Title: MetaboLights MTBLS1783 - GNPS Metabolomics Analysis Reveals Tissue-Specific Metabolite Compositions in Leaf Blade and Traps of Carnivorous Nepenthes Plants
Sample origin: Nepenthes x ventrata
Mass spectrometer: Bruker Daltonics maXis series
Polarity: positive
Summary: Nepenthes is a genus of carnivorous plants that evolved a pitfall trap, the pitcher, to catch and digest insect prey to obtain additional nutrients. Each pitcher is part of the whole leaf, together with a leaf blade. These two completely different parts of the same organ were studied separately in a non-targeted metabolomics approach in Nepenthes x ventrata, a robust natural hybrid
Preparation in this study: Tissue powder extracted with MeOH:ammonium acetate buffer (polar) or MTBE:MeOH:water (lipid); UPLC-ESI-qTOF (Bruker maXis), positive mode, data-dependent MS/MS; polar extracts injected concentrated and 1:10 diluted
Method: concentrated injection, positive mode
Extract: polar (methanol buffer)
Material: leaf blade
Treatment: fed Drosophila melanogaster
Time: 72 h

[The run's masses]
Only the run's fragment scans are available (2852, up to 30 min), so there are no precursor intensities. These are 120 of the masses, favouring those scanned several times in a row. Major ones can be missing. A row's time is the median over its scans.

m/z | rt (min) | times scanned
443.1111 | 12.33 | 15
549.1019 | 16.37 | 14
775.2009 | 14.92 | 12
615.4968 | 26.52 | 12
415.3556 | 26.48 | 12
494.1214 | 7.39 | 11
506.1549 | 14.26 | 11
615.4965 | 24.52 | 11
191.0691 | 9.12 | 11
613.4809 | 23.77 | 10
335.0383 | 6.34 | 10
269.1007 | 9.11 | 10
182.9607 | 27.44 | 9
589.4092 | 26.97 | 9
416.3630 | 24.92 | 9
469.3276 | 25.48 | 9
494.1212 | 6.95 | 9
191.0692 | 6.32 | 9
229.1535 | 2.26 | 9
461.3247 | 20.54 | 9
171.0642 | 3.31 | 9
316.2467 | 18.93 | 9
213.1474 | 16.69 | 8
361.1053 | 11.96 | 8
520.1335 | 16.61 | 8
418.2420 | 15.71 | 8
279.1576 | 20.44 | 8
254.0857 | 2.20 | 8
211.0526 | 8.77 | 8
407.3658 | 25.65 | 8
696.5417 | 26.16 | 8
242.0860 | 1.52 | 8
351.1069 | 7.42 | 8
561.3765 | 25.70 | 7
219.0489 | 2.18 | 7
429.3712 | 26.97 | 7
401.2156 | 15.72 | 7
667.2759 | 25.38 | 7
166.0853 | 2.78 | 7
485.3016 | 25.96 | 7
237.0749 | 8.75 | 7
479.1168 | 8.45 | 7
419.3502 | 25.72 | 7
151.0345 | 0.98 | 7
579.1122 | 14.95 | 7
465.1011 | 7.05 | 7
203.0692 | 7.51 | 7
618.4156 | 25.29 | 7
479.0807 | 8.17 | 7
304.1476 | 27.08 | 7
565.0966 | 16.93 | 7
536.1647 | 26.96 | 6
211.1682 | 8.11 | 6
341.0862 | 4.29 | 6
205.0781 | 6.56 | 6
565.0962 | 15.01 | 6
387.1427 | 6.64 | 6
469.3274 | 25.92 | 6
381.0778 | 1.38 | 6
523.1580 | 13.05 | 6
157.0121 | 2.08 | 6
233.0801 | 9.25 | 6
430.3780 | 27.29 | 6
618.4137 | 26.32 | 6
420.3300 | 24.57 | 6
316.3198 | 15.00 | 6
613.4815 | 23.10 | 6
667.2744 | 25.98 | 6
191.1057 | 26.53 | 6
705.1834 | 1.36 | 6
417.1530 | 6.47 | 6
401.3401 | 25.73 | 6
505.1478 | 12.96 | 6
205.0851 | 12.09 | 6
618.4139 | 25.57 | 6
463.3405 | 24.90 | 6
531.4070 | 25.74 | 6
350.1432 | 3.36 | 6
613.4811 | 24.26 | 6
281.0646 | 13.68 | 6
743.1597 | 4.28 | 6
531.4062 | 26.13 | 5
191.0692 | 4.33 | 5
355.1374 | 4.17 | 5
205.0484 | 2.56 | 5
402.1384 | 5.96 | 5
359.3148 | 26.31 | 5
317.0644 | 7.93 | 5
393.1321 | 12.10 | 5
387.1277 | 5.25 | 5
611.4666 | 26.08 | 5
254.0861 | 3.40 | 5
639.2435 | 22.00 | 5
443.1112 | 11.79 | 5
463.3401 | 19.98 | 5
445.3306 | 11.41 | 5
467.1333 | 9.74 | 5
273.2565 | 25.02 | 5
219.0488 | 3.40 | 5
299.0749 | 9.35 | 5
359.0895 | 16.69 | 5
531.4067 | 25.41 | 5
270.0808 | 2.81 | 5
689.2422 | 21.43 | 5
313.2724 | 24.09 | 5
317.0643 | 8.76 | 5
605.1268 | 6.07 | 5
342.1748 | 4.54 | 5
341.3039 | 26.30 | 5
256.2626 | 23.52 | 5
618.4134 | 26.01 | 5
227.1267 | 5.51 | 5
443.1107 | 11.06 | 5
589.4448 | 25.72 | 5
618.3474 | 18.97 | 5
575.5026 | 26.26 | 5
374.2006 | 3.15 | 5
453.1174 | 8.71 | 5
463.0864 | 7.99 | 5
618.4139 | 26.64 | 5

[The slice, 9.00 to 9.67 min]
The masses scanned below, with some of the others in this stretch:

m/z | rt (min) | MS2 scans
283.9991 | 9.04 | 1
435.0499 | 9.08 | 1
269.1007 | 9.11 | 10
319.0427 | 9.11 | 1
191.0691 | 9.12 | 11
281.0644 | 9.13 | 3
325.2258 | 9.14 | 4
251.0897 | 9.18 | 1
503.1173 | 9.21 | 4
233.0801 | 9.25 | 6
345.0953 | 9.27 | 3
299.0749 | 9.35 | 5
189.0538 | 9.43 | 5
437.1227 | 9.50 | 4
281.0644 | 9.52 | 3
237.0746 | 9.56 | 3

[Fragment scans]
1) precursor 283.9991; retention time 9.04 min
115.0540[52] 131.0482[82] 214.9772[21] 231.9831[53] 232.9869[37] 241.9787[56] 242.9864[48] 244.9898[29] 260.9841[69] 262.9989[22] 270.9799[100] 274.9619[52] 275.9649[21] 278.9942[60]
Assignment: No confident match or formula.

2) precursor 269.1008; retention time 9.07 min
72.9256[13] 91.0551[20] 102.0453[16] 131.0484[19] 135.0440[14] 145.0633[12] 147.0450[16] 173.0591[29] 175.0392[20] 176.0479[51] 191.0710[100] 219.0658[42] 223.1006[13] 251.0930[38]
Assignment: Ion C13H17O6+, likely [M+H]+ of C13H16O6; structure open. This scan alone may not settle the call.
Peak assignments:
- 219.0658 C12H11O4+
- 191.0710 C11H11O3+
- 175.0392 C10H7O3+
- 173.0591 C11H9O2+
- 135.0440 C8H7O2+
- 131.0484 C9H7O+
- 102.0453 C8H6+•

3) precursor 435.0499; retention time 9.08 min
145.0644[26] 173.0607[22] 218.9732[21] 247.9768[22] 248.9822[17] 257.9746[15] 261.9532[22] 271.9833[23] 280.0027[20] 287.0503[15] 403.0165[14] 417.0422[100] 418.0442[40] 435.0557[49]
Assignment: Losses from the precursor: H2O to 417.0422.

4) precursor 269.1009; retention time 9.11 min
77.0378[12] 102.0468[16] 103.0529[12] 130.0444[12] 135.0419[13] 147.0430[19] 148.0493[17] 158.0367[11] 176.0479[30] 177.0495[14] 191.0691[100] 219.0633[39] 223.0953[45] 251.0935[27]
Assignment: Ion C13H17O6+, likely [M+H]+ of C13H16O6; structure open. This scan alone may not settle the call.
Peak assignments:
- 223.0953 C12H15O4+
- 191.0691 C11H11O3+
- 158.0367 C10H6O2+•
- 147.0430 C9H7O2+
- 102.0468 C8H6+•
- 77.0378 C6H5+

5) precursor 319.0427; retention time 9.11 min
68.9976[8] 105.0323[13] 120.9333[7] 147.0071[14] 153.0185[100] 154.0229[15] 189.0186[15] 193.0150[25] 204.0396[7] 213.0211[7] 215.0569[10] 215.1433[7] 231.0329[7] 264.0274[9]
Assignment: The ion is C15H11O8+.
Peak assignments:
- 153.0185 C7H5O4+
- 105.0323 C7H5O+
- 68.9976 C3HO2+

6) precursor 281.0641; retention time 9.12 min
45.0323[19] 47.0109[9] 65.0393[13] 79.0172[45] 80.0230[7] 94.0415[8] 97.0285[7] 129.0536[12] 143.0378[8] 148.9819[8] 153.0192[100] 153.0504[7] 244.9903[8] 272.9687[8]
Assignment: The ion is C13H13O7+. This scan alone may not settle the call.

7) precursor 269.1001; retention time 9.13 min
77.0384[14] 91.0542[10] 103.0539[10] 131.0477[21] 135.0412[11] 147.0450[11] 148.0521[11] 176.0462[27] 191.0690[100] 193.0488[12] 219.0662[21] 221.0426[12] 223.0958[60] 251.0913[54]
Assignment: Ion C13H17O6+, likely [M+H]+ of C13H16O6; structure open.
Peak assignments:
- 251.0913 C13H15O5+
- 223.0958 C12H15O4+
- 221.0426 C11H9O5+
- 193.0488 C10H9O4+
- 191.0690 C11H11O3+
- 176.0462 C10H8O3+•
- 148.0521 C9H8O2+•
- 103.0539 C8H7+
- 91.0542 C7H7+
- 77.0384 C6H5+

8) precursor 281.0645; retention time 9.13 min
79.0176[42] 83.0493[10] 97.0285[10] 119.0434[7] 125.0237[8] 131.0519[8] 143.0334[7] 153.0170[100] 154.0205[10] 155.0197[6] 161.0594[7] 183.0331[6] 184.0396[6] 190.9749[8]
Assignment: The ion is C13H13O7+. This scan alone may not settle the call.
Peak assignments:
- 161.0594 C10H9O2+
- 153.0170 C7H5O4+
- 143.0334 C6H7O4+
- 125.0237 C6H5O3+
- 97.0285 C5H5O2+
- 83.0493 C5H7O+
- 79.0176 C5H3O+

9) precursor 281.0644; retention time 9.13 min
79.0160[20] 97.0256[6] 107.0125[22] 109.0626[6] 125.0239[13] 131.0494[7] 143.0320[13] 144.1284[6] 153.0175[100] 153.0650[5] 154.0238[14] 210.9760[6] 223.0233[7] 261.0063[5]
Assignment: The ion is C13H13O7+. This scan alone may not settle the call.
Peak assignments:
- 223.0233 C10H7O6+
- 153.0175 C7H5O4+
- 131.0494 C9H7O+
- 125.0239 C6H5O3+

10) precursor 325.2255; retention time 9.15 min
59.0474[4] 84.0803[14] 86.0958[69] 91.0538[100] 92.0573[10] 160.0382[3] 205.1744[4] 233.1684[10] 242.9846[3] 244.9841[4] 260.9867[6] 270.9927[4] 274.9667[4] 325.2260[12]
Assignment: The ion is C21H29N2O+. This scan alone may not settle the call.
Peak assignments:
- 325.2260 C21H29N2O+ (precursor)
- 91.0538 C7H7+
- 86.0958 C5H12N+
- 84.0803 C5H10N+

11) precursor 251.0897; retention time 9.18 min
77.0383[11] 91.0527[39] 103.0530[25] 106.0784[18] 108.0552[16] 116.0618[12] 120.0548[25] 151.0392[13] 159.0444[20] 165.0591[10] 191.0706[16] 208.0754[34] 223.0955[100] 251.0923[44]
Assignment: Elutes with scan 2, and together they fit one molecule, C13H16O6, as [M+H]+ there and [M+H-H2O]+ here. That would make the ion C13H15O5+.
Peak assignments:
- 251.0923 C13H15O5+ (precursor)
- 223.0955 C12H15O4+
- 191.0706 C11H11O3+
- 159.0444 C10H7O2+
- 151.0392 C8H7O3+
- 116.0618 C9H8+•
- 106.0784 C8H10+•
- 103.0530 C8H7+
- 77.0383 C6H5+

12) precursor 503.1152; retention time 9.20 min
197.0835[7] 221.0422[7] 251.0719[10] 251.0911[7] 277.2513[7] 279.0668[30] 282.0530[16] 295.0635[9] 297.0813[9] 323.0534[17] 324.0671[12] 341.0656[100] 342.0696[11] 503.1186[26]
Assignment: Tentative composition C24H23O12+. This scan alone may not settle the call.
Peak assignments:
- 503.1186 C24H23O12+ (precursor)
- 341.0656 C18H13O7+
- 324.0671 C11H16O11+•
- 323.0534 C18H11O6+
- 295.0635 C10H15O10+
- 282.0530 C16H10O5+•
- 251.0911 C13H15O5+
Structure candidates for C24H22O12 [M+H]+, most likely first:
- O=C(O)C1=CC2=C(OC3OC(CO)C(O)C(O)C3O)C(c3ccc(O)cc3)Oc3cc(O)cc(c32)O1: 0.10
- Cc1cc2c(OC3OC(CO)C(O)C(O)C3O)c(-c3cc(O)c(O)c(O)c3)oc3cc(=O)cc(o1)c32: 0.09
- none of these: 0.81

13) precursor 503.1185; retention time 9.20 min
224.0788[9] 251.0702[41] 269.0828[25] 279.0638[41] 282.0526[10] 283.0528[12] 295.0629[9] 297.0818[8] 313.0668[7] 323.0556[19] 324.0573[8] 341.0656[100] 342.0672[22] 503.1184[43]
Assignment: Tentative composition C24H23O12+. This scan alone may not settle the call.
Peak assignments:
- 503.1184 C24H23O12+ (precursor)
- 341.0656 C18H13O7+
- 323.0556 C18H11O6+
- 282.0526 C16H10O5+•
- 279.0638 C17H11O4+
- 251.0702 C16H11O3+
Structure candidates for C24H22O12 [M+H]+, most likely first:
- O=C(O)C1=CC2=C(OC3OC(CO)C(O)C(O)C3O)C(c3ccc(O)cc3)Oc3cc(O)cc(c32)O1: 0.10
- Cc1cc2c(OC3OC(CO)C(O)C(O)C3O)c(-c3cc(O)c(O)c(O)c3)oc3cc(=O)cc(o1)c32: 0.09
- none of these: 0.81

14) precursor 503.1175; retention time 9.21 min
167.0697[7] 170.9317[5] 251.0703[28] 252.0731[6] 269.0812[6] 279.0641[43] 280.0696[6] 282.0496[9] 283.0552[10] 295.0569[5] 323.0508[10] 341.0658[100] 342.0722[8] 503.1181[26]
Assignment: Tentative composition C24H23O12+. This scan alone may not settle the call.
Peak assignments:
- 503.1181 C24H23O12+ (precursor)
- 341.0658 C18H13O7+
- 279.0641 C17H11O4+
- 269.0812 C16H13O4+
- 251.0703 C16H11O3+
- 167.0697 C9H11O3+
Structure candidates for C24H22O12 [M+H]+, most likely first:
- O=C(O)C1=CC2=C(OC3OC(CO)C(O)C(O)C3O)C(c3ccc(O)cc3)Oc3cc(O)cc(c32)O1: 0.10
- Cc1cc2c(OC3OC(CO)C(O)C(O)C3O)c(-c3cc(O)c(O)c(O)c3)oc3cc(=O)cc(o1)c32: 0.09
- none of these: 0.81

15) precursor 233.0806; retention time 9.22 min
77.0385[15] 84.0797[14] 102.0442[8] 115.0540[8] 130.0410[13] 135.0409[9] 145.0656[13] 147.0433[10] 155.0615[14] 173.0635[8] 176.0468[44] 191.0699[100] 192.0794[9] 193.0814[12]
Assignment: Losses from the precursor: C2H2O to 191.0699. Low-mass fragments fit 115.0540 C9H7+, 84.0797 C5H10N+, 77.0385 C6H5+.

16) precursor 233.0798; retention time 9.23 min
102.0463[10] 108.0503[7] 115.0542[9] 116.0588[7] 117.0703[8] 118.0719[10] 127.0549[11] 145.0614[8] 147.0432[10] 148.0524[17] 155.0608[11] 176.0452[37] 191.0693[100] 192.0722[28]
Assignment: Ion C13H13O4+, likely [M+H]+ of C13H12O4; structure open. This scan alone may not settle the call.
Peak assignments:
- 191.0693 C11H11O3+
- 148.0524 C9H8O2+•
- 147.0432 C9H7O2+
- 127.0549 C10H7+
- 117.0703 C9H9+
- 115.0542 C9H7+
- 102.0463 C8H6+•

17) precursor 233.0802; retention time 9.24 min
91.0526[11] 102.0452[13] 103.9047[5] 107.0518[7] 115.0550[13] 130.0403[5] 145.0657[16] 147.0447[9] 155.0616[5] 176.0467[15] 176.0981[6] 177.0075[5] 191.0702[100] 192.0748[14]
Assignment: Ion C13H13O4+, likely [M+H]+ of C13H12O4; structure open. This scan alone may not settle the call.
Peak assignments:
- 191.0702 C11H11O3+
- 176.0467 C10H8O3+•
- 147.0447 C9H7O2+
- 115.0550 C9H7+
- 102.0452 C8H6+•

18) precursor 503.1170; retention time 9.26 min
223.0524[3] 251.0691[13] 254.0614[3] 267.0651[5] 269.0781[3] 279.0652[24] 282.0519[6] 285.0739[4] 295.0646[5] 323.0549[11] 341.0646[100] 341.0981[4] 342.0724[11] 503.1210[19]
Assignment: Tentative composition C24H23O12+. This scan alone may not settle the call.
Peak assignments:
- 503.1210 C24H23O12+ (precursor)
- 342.0724 C18H14O7+•
- 341.0646 C18H13O7+
- 323.0549 C18H11O6+
- 295.0646 C10H15O10+
- 279.0652 C17H11O4+
- 267.0651 C16H11O4+
- 251.0691 C16H11O3+
Structure candidates for C24H22O12 [M+H]+, most likely first:
- O=C(O)C1=CC2=C(OC3OC(CO)C(O)C(O)C3O)C(c3ccc(O)cc3)Oc3cc(O)cc(c32)O1: 0.10
- Cc1cc2c(OC3OC(CO)C(O)C(O)C3O)c(-c3cc(O)c(O)c(O)c3)oc3cc(=O)cc(o1)c32: 0.09
- none of these: 0.81

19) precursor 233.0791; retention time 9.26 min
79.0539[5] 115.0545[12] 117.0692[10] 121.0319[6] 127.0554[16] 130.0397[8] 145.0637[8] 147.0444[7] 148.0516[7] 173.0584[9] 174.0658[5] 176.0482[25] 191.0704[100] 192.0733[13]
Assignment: Ion C13H13O4+, likely [M+H]+ of C13H12O4; structure open.
Peak assignments:
- 191.0704 C11H11O3+
- 173.0584 C11H9O2+
- 147.0444 C9H7O2+
- 145.0637 C10H9O+
- 117.0692 C9H9+
- 115.0545 C9H7+
- 79.0539 C6H7+

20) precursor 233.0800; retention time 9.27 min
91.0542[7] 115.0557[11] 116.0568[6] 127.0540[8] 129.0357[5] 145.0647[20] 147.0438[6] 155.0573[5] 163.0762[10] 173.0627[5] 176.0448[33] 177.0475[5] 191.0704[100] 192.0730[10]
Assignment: Ion C13H13O4+, likely [M+H]+ of C13H12O4; structure open. This scan alone may not settle the call.
Peak assignments:
- 191.0704 C11H11O3+
- 147.0438 C9H7O2+
- 145.0647 C10H9O+
- 127.0540 C10H7+
- 91.0542 C7H7+

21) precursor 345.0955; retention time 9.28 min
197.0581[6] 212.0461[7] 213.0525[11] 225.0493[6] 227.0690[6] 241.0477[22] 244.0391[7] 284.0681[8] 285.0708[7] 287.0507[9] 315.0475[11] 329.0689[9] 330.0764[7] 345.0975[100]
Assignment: Tentatively Pachypodol, COc1cc(O)c2c(=O)c(OC)c(-c3ccc(O)c(OC)c3)oc2c1 or a related isomer (C18H16O7, [M+H]+).

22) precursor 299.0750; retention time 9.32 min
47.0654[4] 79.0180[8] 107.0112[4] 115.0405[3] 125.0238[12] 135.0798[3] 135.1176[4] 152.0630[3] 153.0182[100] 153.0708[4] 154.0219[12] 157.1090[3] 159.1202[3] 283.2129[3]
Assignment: Ion C13H15O8+, likely [M+H]+ of C13H14O8; structure open. This scan alone may not settle the call.
Peak assignments:
- 153.0182 C7H5O4+
- 125.0238 C6H5O3+
- 79.0180 C5H3O+

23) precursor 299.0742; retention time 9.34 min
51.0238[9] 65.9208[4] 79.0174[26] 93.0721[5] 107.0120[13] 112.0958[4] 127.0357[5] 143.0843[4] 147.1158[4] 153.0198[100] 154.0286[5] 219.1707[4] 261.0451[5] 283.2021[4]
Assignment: Tentative composition C13H15O8+. Some main peaks are unassigned, so the spectrum may be mixed.

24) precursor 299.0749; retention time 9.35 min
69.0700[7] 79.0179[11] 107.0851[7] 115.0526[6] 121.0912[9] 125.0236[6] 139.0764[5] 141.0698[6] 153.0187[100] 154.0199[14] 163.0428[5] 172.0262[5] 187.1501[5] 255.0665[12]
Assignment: Ion C13H15O8+, likely [M+H]+ of C13H14O8; structure open. This scan alone may not settle the call.
Peak assignments:
- 153.0187 C7H5O4+
- 141.0698 C11H9+
- 125.0236 C6H5O3+
- 107.0851 C8H11+
- 79.0179 C5H3O+
- 69.0700 C5H9+

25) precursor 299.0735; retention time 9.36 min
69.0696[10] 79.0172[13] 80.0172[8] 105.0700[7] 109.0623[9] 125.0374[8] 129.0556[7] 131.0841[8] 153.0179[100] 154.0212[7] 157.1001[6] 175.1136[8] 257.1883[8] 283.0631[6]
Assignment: Tentative composition C13H15O8+.
Peak assignments:
- 153.0179 C7H5O4+
- 105.0700 C8H9+
- 79.0172 C5H3O+
- 69.0696 C5H9+

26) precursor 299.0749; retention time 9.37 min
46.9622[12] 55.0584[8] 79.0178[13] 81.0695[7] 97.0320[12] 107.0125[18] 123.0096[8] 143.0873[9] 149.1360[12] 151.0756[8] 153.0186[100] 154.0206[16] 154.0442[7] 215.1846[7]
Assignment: Ion C13H15O8+, likely [M+H]+ of C13H14O8; structure open.
Peak assignments:
- 153.0186 C7H5O4+
- 151.0756 C9H11O2+
- 81.0695 C6H9+
- 79.0178 C5H3O+

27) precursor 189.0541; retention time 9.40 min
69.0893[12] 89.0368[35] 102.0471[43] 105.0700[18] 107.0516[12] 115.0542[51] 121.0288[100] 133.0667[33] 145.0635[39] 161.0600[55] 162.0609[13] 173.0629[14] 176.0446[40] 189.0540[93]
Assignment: Tentatively Plumbagin, CC1=CC(=O)c2c(O)cccc2C1=O (C11H8O3, [M+H]+). This scan alone may not settle the call.
Peak assignments:
- 189.0540 C11H9O3+ (precursor)
- 161.0600 C10H9O2+
- 145.0635 C10H9O+
- 121.0288 C7H5O2+
- 115.0542 C9H7+
- 105.0700 C8H9+
- 102.0471 C8H6+•
Structure candidates for C11H8O3 [M+H]+, most likely first:
- Plumbagin, CC1=CC(=O)c2c(O)cccc2C1=O: 0.55
- Isoplumbagin, CC1=CC(=O)c2cccc(O)c2C1=O: 0.06
- none of these: 0.39

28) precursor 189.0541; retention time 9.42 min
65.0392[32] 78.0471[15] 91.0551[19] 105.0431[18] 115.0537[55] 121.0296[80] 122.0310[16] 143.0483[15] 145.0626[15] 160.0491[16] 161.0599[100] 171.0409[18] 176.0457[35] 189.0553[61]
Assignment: Tentatively Plumbagin, CC1=CC(=O)c2c(O)cccc2C1=O (C11H8O3, [M+H]+). Likely class: Naphthalenes. This scan alone may not settle the call.
Peak assignments:
- 189.0553 C11H9O3+ (precursor)
- 176.0457 C10H8O3+•
- 161.0599 C10H9O2+
- 143.0483 C10H7O+
- 115.0537 C9H7+
- 91.0551 C7H7+
- 78.0471 C6H6+•
- 65.0392 C5H5+
Structure candidates for C11H8O3 [M+H]+, most likely first:
- Plumbagin, CC1=CC(=O)c2c(O)cccc2C1=O: 0.55
- Isoplumbagin, CC1=CC(=O)c2cccc(O)c2C1=O: 0.06
- none of these: 0.39

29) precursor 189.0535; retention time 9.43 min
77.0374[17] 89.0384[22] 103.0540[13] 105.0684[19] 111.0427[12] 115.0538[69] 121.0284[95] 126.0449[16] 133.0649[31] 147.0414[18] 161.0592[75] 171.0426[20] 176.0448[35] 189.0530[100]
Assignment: Tentatively Plumbagin, CC1=CC(=O)c2c(O)cccc2C1=O or a related isomer (C11H8O3, [M+H]+).
Peak assignments:
- 189.0530 C11H9O3+ (precursor)
- 171.0426 C11H7O2+
- 161.0592 C10H9O2+
- 133.0649 C9H9O+
- 121.0284 C7H5O2+
- 115.0538 C9H7+
- 103.0540 C8H7+
- 89.0384 C7H5+
- 77.0374 C6H5+
Structure candidates for C11H8O3 [M+H]+, most likely first:
- Plumbagin, CC1=CC(=O)c2c(O)cccc2C1=O: 0.31
- Isoplumbagin, CC1=CC(=O)c2cccc(O)c2C1=O: 0.07
- none of these: 0.62

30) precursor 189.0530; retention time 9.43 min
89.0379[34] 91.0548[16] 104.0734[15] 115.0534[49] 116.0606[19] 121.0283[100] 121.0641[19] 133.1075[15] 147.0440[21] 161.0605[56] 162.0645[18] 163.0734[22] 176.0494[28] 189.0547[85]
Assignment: Tentatively Plumbagin, CC1=CC(=O)c2c(O)cccc2C1=O or a related isomer (C11H8O3, [M+H]+).
Peak assignments:
- 189.0547 C11H9O3+ (precursor)
- 147.0440 C9H7O2+
- 121.0283 C7H5O2+
- 115.0534 C9H7+
- 91.0548 C7H7+
- 89.0379 C7H5+
Structure candidates for C11H8O3 [M+H]+, most likely first:
- Plumbagin, CC1=CC(=O)c2c(O)cccc2C1=O: 0.31
- Isoplumbagin, CC1=CC(=O)c2cccc(O)c2C1=O: 0.07
- none of these: 0.62

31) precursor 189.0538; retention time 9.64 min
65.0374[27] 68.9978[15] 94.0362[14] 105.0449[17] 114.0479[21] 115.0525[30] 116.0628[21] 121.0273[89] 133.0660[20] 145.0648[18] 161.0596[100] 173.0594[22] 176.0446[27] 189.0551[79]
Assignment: Tentatively Plumbagin, CC1=CC(=O)c2c(O)cccc2C1=O or a related isomer (C11H8O3, [M+H]+).
Peak assignments:
- 189.0551 C11H9O3+ (precursor)
- 161.0596 C10H9O2+
- 145.0648 C10H9O+
- 121.0273 C7H5O2+
- 116.0628 C9H8+•
- 68.9978 C3HO2+
Structure candidates for C11H8O3 [M+H]+, most likely first:
- Plumbagin, CC1=CC(=O)c2c(O)cccc2C1=O: 0.31
- Isoplumbagin, CC1=CC(=O)c2cccc(O)c2C1=O: 0.07
- none of these: 0.62

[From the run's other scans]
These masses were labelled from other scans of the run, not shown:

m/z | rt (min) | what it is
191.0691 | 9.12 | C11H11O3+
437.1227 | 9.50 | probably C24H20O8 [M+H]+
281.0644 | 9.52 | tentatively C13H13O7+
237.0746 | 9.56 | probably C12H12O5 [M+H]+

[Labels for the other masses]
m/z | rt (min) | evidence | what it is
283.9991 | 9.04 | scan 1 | unknown
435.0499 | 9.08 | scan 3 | unknown
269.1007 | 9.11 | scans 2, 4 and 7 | probably C13H16O6 [M+H]+
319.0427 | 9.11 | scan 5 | C15H11O8+
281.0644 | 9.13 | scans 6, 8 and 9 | probably C13H13O7+
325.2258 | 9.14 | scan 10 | probably C21H29N2O+
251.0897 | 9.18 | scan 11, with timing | probably [M+H-H2O]+ of the molecule that gives 269.1007 (C13H16O6)
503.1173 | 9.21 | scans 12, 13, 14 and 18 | tentatively C24H23O12+
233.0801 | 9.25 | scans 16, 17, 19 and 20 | probably C13H12O4 [M+H]+
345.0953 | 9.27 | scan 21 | tentatively Pachypodol or an isomer, C18H16O7 [M+H]+
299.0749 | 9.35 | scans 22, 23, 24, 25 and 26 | probably C13H14O8 [M+H]+
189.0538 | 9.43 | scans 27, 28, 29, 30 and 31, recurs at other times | tentatively Plumbagin, C11H8O3 [M+H]+ (perhaps background, or a peak's tail)

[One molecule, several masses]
- At 9.11 min, 2 masses probably come from one molecule, C13H16O6: 269.1007 [M+H]+ and 251.0897 [M+H-H2O]+.